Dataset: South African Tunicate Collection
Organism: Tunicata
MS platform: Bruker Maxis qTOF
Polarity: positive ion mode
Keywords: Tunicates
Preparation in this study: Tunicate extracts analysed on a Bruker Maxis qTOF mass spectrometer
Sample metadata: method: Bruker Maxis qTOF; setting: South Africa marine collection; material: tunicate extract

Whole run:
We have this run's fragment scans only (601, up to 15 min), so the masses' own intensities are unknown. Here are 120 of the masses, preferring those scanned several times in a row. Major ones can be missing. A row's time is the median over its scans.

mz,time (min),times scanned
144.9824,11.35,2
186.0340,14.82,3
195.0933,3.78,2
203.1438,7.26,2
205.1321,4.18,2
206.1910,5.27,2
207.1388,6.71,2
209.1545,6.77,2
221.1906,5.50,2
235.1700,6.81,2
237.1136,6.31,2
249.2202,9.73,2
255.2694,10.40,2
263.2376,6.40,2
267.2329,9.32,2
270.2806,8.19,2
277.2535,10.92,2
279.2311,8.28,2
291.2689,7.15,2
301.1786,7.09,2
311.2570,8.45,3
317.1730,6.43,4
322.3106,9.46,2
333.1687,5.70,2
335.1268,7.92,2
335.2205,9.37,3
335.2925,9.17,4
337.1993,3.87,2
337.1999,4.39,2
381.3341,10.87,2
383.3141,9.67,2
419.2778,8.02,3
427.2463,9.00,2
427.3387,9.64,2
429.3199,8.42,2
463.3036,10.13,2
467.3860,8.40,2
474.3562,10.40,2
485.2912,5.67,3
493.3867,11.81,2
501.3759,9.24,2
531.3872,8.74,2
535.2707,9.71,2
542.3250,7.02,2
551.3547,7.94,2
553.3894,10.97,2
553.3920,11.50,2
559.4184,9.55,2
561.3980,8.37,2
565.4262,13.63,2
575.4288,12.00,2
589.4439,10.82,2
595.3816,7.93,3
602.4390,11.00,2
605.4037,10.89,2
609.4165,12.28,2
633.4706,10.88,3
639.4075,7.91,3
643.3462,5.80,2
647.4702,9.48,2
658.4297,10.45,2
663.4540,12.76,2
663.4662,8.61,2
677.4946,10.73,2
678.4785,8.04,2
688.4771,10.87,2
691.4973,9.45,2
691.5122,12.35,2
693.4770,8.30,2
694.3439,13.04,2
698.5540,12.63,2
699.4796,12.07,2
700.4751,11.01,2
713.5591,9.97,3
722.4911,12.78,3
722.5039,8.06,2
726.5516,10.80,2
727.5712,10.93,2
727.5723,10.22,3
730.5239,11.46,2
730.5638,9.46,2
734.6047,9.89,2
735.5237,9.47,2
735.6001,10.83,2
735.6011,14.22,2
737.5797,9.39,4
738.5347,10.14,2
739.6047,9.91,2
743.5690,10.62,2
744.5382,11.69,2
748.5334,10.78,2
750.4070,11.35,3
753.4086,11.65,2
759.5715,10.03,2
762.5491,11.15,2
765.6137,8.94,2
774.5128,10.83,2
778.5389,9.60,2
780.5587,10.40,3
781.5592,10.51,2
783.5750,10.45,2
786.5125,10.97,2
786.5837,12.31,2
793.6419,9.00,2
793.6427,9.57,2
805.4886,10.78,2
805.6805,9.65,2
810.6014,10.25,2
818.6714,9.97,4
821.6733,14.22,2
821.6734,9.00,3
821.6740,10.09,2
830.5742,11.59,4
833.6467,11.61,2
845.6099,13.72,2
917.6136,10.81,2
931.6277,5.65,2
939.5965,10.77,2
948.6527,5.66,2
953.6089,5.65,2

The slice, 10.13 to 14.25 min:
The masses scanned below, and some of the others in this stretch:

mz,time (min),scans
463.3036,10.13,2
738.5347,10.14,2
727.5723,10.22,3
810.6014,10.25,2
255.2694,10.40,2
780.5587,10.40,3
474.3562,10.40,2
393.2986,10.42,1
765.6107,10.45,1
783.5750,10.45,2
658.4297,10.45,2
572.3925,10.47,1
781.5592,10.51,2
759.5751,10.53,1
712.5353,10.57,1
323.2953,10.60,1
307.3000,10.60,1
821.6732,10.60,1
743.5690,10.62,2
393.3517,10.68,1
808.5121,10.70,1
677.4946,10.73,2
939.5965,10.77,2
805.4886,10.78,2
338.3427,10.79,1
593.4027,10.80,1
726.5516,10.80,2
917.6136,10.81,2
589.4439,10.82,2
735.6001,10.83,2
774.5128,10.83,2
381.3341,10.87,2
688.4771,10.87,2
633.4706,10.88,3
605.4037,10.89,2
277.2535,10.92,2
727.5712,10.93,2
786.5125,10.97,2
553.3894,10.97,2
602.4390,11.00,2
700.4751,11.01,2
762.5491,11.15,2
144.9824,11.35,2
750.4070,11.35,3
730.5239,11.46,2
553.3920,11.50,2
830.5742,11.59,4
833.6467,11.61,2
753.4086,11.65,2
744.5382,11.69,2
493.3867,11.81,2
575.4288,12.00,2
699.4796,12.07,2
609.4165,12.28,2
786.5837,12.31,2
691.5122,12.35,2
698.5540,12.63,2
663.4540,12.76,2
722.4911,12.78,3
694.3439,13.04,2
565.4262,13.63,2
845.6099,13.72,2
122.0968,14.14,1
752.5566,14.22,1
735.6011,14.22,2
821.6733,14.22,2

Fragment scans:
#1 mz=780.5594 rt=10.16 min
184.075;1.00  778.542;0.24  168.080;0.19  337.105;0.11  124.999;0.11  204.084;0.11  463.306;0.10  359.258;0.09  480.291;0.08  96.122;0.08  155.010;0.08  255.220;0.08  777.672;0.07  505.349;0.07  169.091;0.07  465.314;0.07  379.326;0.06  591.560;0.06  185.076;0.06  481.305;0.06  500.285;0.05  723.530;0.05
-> C44H79NO8P+; most likely C44H78NO8P as [M+H]+. No structure assigned. Confidence 0.79.
Fragment ions: 723.530 C42H76O7P+ | 480.291 C26H43NO5P+ | 465.314 C27H46O4P+ | 359.258 C23H35O3+ | 184.075 C12H10NO+ | 155.010 C3H8O5P+

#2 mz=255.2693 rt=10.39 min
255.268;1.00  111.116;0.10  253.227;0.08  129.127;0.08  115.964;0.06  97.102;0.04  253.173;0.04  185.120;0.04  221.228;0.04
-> The ion is C17H35O+. This scan alone may not settle the call. Confidence 0.95.
Structure candidates for C17H34O [M+H]+, most likely first: 35% 9-heptadecanone, CCCCCCCCC(=O)CCCCCCCC | 65% something else
Fragment ions: 255.268 precursor | 221.228 C16H29+ | 129.127 C8H17O+ | 111.116 C8H15+ | 97.102 C7H13+

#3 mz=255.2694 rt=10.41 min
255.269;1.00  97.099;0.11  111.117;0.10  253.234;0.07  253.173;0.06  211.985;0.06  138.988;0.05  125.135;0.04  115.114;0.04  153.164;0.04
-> The ion is C17H35O+. This scan alone may not settle the call.

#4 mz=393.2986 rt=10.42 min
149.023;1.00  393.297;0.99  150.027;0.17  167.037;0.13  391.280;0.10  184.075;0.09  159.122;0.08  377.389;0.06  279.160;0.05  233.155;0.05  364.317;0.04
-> Ion formula probably C24H41O4+. This scan alone may not settle the call. Confidence 0.71.
Fragment ions: 393.297 precursor | 279.160 C16H23O4+ | 233.155 C15H21O2+ | 149.023 C8H5O3+

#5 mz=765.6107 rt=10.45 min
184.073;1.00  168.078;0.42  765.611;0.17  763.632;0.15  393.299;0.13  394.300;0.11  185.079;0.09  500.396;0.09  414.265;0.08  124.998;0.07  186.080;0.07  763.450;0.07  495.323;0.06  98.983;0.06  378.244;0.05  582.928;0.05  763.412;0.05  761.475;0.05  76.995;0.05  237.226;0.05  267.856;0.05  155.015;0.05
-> C41H86N2O8P+; most likely C41H82NO8P as [M+NH4]+. No structure assigned. Confidence 0.75.
Fragment ions: 765.611 precursor | 495.323 C23H48N2O7P+ | 184.073 C5H15NO4P+ | 168.078 C5H15NO3P+ | 124.998 C4HN2O3+ | 98.983 H4O4P+

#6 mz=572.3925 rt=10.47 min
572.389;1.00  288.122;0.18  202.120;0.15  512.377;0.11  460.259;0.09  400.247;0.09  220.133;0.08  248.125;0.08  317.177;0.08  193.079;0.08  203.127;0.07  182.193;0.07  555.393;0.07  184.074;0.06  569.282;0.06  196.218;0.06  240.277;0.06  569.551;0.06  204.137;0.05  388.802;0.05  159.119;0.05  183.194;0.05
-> Ranked ion formulas (unconfirmed): C34H54NO6+ 0.27.

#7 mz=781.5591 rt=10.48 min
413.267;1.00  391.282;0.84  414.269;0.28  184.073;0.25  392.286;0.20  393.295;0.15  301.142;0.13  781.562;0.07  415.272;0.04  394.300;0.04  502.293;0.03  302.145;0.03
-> The ion is C44H79NO8P+. Confidence 0.91. Likely class: Glycerophospholipids. The selected precursor is its M+1 isotope peak.

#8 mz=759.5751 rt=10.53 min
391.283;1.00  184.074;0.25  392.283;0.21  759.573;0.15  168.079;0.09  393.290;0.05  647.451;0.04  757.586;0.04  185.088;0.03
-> Ion formula probably C44H80NaO8+. Confidence 0.78.

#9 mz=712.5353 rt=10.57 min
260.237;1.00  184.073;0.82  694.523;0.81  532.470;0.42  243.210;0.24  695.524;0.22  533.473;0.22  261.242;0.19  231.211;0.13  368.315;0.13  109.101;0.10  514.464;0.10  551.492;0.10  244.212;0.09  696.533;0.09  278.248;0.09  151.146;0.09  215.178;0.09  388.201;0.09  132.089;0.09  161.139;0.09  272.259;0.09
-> Ranked ion formulas (unconfirmed): C47H70NO4+ 0.32. Neutral losses: H2O to 694.523, C6H12O6 to 532.470. Small ions: 161.139 C6H17N4O+.

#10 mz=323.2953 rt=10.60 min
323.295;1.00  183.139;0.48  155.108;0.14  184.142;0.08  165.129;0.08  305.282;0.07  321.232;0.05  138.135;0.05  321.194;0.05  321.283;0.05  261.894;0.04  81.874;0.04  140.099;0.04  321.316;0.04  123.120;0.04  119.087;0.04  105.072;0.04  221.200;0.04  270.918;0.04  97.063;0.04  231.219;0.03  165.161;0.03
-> Ion formula probably C21H39O2+. Confidence 0.82.
Structure candidates for C21H38O2 [M+H]+, most likely first: 15% decyl undec-10-ynoate, C#CCCCCCCCCC(=O)OCCCCCCCCCC | 6% [(7E,11E)-nonadeca-7,11-dienyl] acetate, CCCCCCCC=CCCC=CCCCCCCOC(C)=O | 79% something else
Fragment ions: 323.295 precursor | 305.282 C21H37O+ | 183.139 C11H19O2+ | 165.129 C11H17O+ | 155.108 C9H15O2+ | 119.087 C9H11+

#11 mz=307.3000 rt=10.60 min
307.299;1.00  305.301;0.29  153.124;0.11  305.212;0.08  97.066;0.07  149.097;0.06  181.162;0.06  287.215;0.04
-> Small ions: 97.066 C6H9O+.

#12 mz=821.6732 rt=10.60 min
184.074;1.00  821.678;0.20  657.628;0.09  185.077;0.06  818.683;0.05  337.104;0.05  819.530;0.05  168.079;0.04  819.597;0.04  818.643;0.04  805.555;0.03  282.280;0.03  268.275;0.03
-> Ion formula probably C45H94N2O8P+. Confidence 0.62.
Fragment ions: 821.678 precursor | 184.074 C5H15NO4P+ | 168.079 C5H15NO3P+

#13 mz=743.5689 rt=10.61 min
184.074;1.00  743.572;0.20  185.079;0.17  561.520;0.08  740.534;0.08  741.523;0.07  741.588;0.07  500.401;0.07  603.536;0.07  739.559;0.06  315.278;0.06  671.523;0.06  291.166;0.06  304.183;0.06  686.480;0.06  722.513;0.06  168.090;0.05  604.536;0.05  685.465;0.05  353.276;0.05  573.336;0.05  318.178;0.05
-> A weak lead: SM 36:3;O3, C41H79N2O7P, [M+H]+. Confidence 0.65.
Fragment ions: 743.572 precursor | 184.074 C5H15NO4P+

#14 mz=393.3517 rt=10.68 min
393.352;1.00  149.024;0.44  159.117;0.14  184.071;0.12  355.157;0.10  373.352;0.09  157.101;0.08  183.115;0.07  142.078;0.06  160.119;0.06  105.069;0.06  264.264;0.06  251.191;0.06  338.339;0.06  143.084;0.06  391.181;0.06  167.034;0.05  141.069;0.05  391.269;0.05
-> Ion formula probably C29H45+. This ion alone may not settle the call.

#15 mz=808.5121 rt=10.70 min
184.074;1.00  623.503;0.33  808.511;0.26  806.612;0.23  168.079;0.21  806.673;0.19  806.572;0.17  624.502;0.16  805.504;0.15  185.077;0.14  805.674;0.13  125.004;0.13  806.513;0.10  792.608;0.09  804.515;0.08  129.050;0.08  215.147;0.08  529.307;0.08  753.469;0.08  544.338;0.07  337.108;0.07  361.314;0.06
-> phosphatidylserine; PS 38:6; C44H74NO10P; [M+H]+.
Fragment ions: 808.511 precursor | 753.469 C41H70O10P+ | 529.307 C31H46O5P+ | 168.079 C5H15NO3P+

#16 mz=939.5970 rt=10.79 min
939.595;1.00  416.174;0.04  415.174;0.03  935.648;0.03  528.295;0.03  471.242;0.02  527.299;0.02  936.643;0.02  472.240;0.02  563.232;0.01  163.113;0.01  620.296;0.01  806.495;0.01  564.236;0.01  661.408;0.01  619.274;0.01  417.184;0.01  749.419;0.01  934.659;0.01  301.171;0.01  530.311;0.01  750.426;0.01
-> [M+Na]+ of C56H84O10; a weak lead is CC(C)(C)c1cc(CCC(=O)OCC(CO)(COC(=O)CCc2cc(C(C)(C)C)c(O)c(C(C)(C)C)c2)COC(=O)CCc2cc(C(C)(C)C)c(O)c(C(C)(C)C)c2)cc(C(C)(C)C)c1O or something close to it. This scan alone may not settle the call. Confidence 0.51.
Structure candidates for C56H84O10 [M+Na]+, most likely first: 31% CC(C)(C)c1cc(CCC(=O)OCC(CO)(COC(=O)CCc2cc(C(C)(C)C)c(O)c(C(C)(C)C)c2)COC(=O)CCc2cc(C(C)(C)C)c(O)c(C(C)(C)C)c2)cc(C(C)(C)C)c1O | 5% COCC(COC(=O)CCc1cc(C(C)C)c(O)c(C(C)(C)C)c1)(COC(=O)CCc1cc(C(C)(C)C)c(O)c(C(C)(C)C)c1)COC(=O)CCc1cc(C(C)(C)C)c(O)c(C(C)(C)C)c1 | 64% something else
Fragment ions: 939.595 precursor | 749.419 C42H62NaO10+ | 563.232 C32H35O9+ | 471.242 C27H35O7+ | 163.113 C11H15O+

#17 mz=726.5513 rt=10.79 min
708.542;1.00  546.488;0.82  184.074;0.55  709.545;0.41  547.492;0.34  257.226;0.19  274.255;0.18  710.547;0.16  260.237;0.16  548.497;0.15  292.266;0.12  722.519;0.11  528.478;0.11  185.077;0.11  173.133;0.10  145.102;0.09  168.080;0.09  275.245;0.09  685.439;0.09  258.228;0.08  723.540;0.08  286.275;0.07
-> Ranked ion formulas (unconfirmed): C41H76NO9+ 0.79. If right, neutral C41H75NO9, [M+H]+. Under C41H76NO9+: assigned ions: 708.542 C41H74NO8+, 546.488 C35H64NO3+, 528.478 C35H62NO2+, 292.266 C19H34NO+, 286.275 C17H36NO2+, 274.255 C19H32N+, 260.237 C18H30N+, 257.226 C19H29+, 173.133 C13H17+, 168.080 C12H10N+, 145.102 C11H13+. Neutral losses: H2O to 708.542, C6H12O6 to 546.488.

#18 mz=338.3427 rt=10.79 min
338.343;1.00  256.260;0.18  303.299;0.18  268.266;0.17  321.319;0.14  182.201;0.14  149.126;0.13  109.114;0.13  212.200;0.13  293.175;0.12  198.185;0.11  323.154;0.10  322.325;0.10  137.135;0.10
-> The ion is C22H44NO+. This scan alone may not settle the call.

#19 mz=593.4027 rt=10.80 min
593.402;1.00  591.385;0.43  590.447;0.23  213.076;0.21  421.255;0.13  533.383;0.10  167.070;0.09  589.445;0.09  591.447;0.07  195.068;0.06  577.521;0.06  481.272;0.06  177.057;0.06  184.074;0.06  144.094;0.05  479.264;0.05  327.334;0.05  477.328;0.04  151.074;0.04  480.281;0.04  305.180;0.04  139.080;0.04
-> Ion formula probably C32H58NaO8+.

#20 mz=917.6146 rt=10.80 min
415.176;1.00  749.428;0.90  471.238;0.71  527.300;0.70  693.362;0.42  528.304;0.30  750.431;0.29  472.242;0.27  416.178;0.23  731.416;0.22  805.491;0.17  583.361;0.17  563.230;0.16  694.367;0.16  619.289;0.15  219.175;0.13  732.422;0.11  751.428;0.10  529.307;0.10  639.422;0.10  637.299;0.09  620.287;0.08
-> Comes out with scan 16, and the two masses fit one molecule, C56H84O10, as [M+Na]+ there and [M+H]+ here. [M+H]+ of C56H84O10; best candidate, uncertain: CC(C)(C)c1cc(CCC(=O)OCC(CO)(COC(=O)CCc2cc(C(C)(C)C)c(O)c(C(C)(C)C)c2)COC(=O)CCc2cc(C(C)(C)C)c(O)c(C(C)(C)C)c2)cc(C(C)(C)C)c1O. Confidence 0.66.
Structure candidates for C56H84O10 [M+H]+, most likely first: 66% CC(C)(C)c1cc(CCC(=O)OCC(CO)(COC(=O)CCc2cc(C(C)(C)C)c(O)c(C(C)(C)C)c2)COC(=O)CCc2cc(C(C)(C)C)c(O)c(C(C)(C)C)c2)cc(C(C)(C)C)c1O | 34% something else
Fragment ions: 805.491 C48H69O10+ | 749.428 C44H61O10+ | 731.416 C44H59O9+ | 693.362 C40H53O10+ | 639.422 C39H59O7+ | 637.299 C36H45O10+ | 619.289 C36H43O9+ | 583.361 C35H51O7+ | 563.230 C32H35O9+ | 527.300 C31H43O7+ | 471.238 C27H35O7+ | 415.176 C23H27O7+ | 219.175 C15H23O+

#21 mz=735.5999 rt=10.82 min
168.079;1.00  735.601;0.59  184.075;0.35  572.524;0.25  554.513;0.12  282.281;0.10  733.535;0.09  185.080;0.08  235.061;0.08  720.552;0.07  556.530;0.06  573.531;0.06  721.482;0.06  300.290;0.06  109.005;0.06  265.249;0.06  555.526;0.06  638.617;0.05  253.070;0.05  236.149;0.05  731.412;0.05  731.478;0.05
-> A weak lead: PC O-32:1, C40H80NO7P, [M+NH4]+. Confidence 0.58.
Fragment ions: 735.601 precursor | 556.530 C34H70NO4+ | 554.513 C34H68NO4+ | 300.290 C18H38NO2+ | 282.281 C18H36NO+ | 168.079 C5H15NO3P+ | 109.005 C2H6O3P+

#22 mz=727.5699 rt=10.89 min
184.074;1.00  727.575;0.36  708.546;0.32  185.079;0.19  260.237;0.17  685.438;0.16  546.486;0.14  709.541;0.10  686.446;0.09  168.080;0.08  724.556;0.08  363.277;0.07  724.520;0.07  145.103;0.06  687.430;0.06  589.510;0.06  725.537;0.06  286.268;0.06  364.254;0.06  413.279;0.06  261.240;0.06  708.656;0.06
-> Ion formula probably C41H80N2O6P+. Confidence 0.58.
Fragment ions: 727.575 precursor | 260.237 C18H30N+ | 184.074 C5H15NO4P+ | 168.080 C12H10N+

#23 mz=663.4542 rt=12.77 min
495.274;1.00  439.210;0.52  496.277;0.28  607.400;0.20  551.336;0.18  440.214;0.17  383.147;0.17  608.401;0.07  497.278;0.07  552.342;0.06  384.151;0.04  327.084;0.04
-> The ion is C42H64O4P+. This scan alone may not settle the call. Some main peaks are unassigned, so the spectrum may be mixed.

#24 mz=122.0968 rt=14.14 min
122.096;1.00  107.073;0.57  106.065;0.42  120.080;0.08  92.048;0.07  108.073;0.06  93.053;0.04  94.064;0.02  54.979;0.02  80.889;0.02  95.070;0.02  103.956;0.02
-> C8H12N+; most likely C8H11N as [M+H]+. No structure assigned. Confidence 0.93.
Fragment ions: 122.096 precursor | 106.065 C7H8N+ | 92.048 C6H6N+

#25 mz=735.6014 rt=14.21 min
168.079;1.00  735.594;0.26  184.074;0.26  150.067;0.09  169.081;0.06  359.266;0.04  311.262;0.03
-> Likely the lipid SM 35:0;O3 (C40H83N2O7P, [M+H]+). Confidence 0.80.
Fragment ions: 735.594 precursor | 184.074 C5H15NO4P+ | 168.079 C5H15NO3P+

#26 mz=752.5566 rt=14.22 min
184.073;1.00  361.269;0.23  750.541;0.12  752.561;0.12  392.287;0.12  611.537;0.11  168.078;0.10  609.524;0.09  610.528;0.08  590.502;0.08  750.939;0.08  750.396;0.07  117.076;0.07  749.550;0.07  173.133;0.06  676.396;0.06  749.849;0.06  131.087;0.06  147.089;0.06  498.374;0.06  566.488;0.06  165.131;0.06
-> Ion formula probably C43H79NO7P+. Confidence 0.75. Likely class: Glycerophospholipids.
Fragment ions: 752.561 precursor | 611.537 C41H71O3+ | 566.488 C31H69NO5P+ | 498.374 C28H53NO4P+ | 184.073 C5H15NO4P+ | 173.133 C13H17+ | 168.078 C5H15NO3P+

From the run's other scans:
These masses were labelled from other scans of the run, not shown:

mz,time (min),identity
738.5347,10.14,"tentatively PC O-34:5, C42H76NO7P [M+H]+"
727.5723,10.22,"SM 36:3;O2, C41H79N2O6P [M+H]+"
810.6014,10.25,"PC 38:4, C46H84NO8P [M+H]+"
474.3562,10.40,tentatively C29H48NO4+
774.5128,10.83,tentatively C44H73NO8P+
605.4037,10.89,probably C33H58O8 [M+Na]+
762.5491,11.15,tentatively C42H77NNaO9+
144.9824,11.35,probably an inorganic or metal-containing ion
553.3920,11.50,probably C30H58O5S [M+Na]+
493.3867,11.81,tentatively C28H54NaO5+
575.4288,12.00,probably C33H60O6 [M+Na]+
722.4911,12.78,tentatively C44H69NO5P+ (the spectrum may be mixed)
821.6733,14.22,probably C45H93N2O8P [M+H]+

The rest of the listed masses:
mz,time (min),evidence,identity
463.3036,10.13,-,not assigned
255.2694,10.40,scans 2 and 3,probably C17H35O+
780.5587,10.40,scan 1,probably C44H78NO8P [M+H]+
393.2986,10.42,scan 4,tentatively C24H41O4+
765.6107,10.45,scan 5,probably C41H82NO8P [M+NH4]+
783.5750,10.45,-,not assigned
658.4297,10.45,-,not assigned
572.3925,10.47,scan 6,not assigned
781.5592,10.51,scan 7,perhaps an isotope peak of C44H79NO8P+
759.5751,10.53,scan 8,tentatively C44H80NaO8+
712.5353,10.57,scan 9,not assigned
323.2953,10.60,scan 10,tentatively C21H39O2+
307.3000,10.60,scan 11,not assigned
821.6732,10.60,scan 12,tentatively C45H94N2O8P+
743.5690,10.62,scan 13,"tentatively SM 36:3;O3, C41H79N2O7P [M+H]+"
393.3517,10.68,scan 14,tentatively C29H45+
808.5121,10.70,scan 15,"PS 38:6, C44H74NO10P [M+H]+"
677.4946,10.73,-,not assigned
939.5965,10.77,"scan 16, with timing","probably [M+Na]+ of the molecule that gives 917.6136 (C56H84O10), usually a lab contaminant"
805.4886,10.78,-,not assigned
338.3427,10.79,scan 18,probably C22H44NO+
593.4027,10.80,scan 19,tentatively C32H58NaO8+
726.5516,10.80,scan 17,not assigned
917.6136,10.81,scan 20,"tentatively CC(C)(C)c1cc(CCC(=O)OCC(CO)(COC(=O)CCc2cc(C(C)(C)C)c(O)c(C(C)(C)C)c2)COC(=O)CCc2cc(C(C)(C)C)c(O)c(C(C)(C)C)c2)cc(C(C)(C)C)c1O, C56H84O10 [M+H]+, usually a lab contaminant"
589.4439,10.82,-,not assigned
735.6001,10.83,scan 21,"tentatively PC O-32:1, C40H80NO7P [M+NH4]+"
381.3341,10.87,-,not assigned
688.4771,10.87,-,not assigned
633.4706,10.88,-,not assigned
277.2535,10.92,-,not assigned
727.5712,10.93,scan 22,tentatively C41H80N2O6P+
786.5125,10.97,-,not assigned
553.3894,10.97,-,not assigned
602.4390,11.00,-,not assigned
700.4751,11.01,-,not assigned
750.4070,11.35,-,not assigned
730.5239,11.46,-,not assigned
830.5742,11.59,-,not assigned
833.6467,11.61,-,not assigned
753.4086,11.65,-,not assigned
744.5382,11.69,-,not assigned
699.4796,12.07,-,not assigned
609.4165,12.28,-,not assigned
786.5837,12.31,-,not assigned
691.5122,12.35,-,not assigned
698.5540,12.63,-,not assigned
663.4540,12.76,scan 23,probably C42H64O4P+ (the spectrum may be mixed)
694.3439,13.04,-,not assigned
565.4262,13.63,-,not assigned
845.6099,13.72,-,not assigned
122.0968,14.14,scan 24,probably C8H11N [M+H]+
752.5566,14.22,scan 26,tentatively C43H79NO7P+
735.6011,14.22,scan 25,"likely SM 35:0;O3, C40H83N2O7P [M+H]+"

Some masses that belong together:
- At 10.81 min, 2 masses probably come from one molecule, tentatively CC(C)(C)c1cc(CCC(=O)OCC(CO)(COC(=O)CCc2cc(C(C)(C)C)c(O)c(C(C)(C)C)c2)COC(=O)CCc2cc(C(C)(C)C)c(O)c(C(C)(C)C)c2)cc(C(C)(C)C)c1O (C56H84O10), usually a lab contaminant: 917.6136 [M+H]+ and 939.5965 [M+Na]+.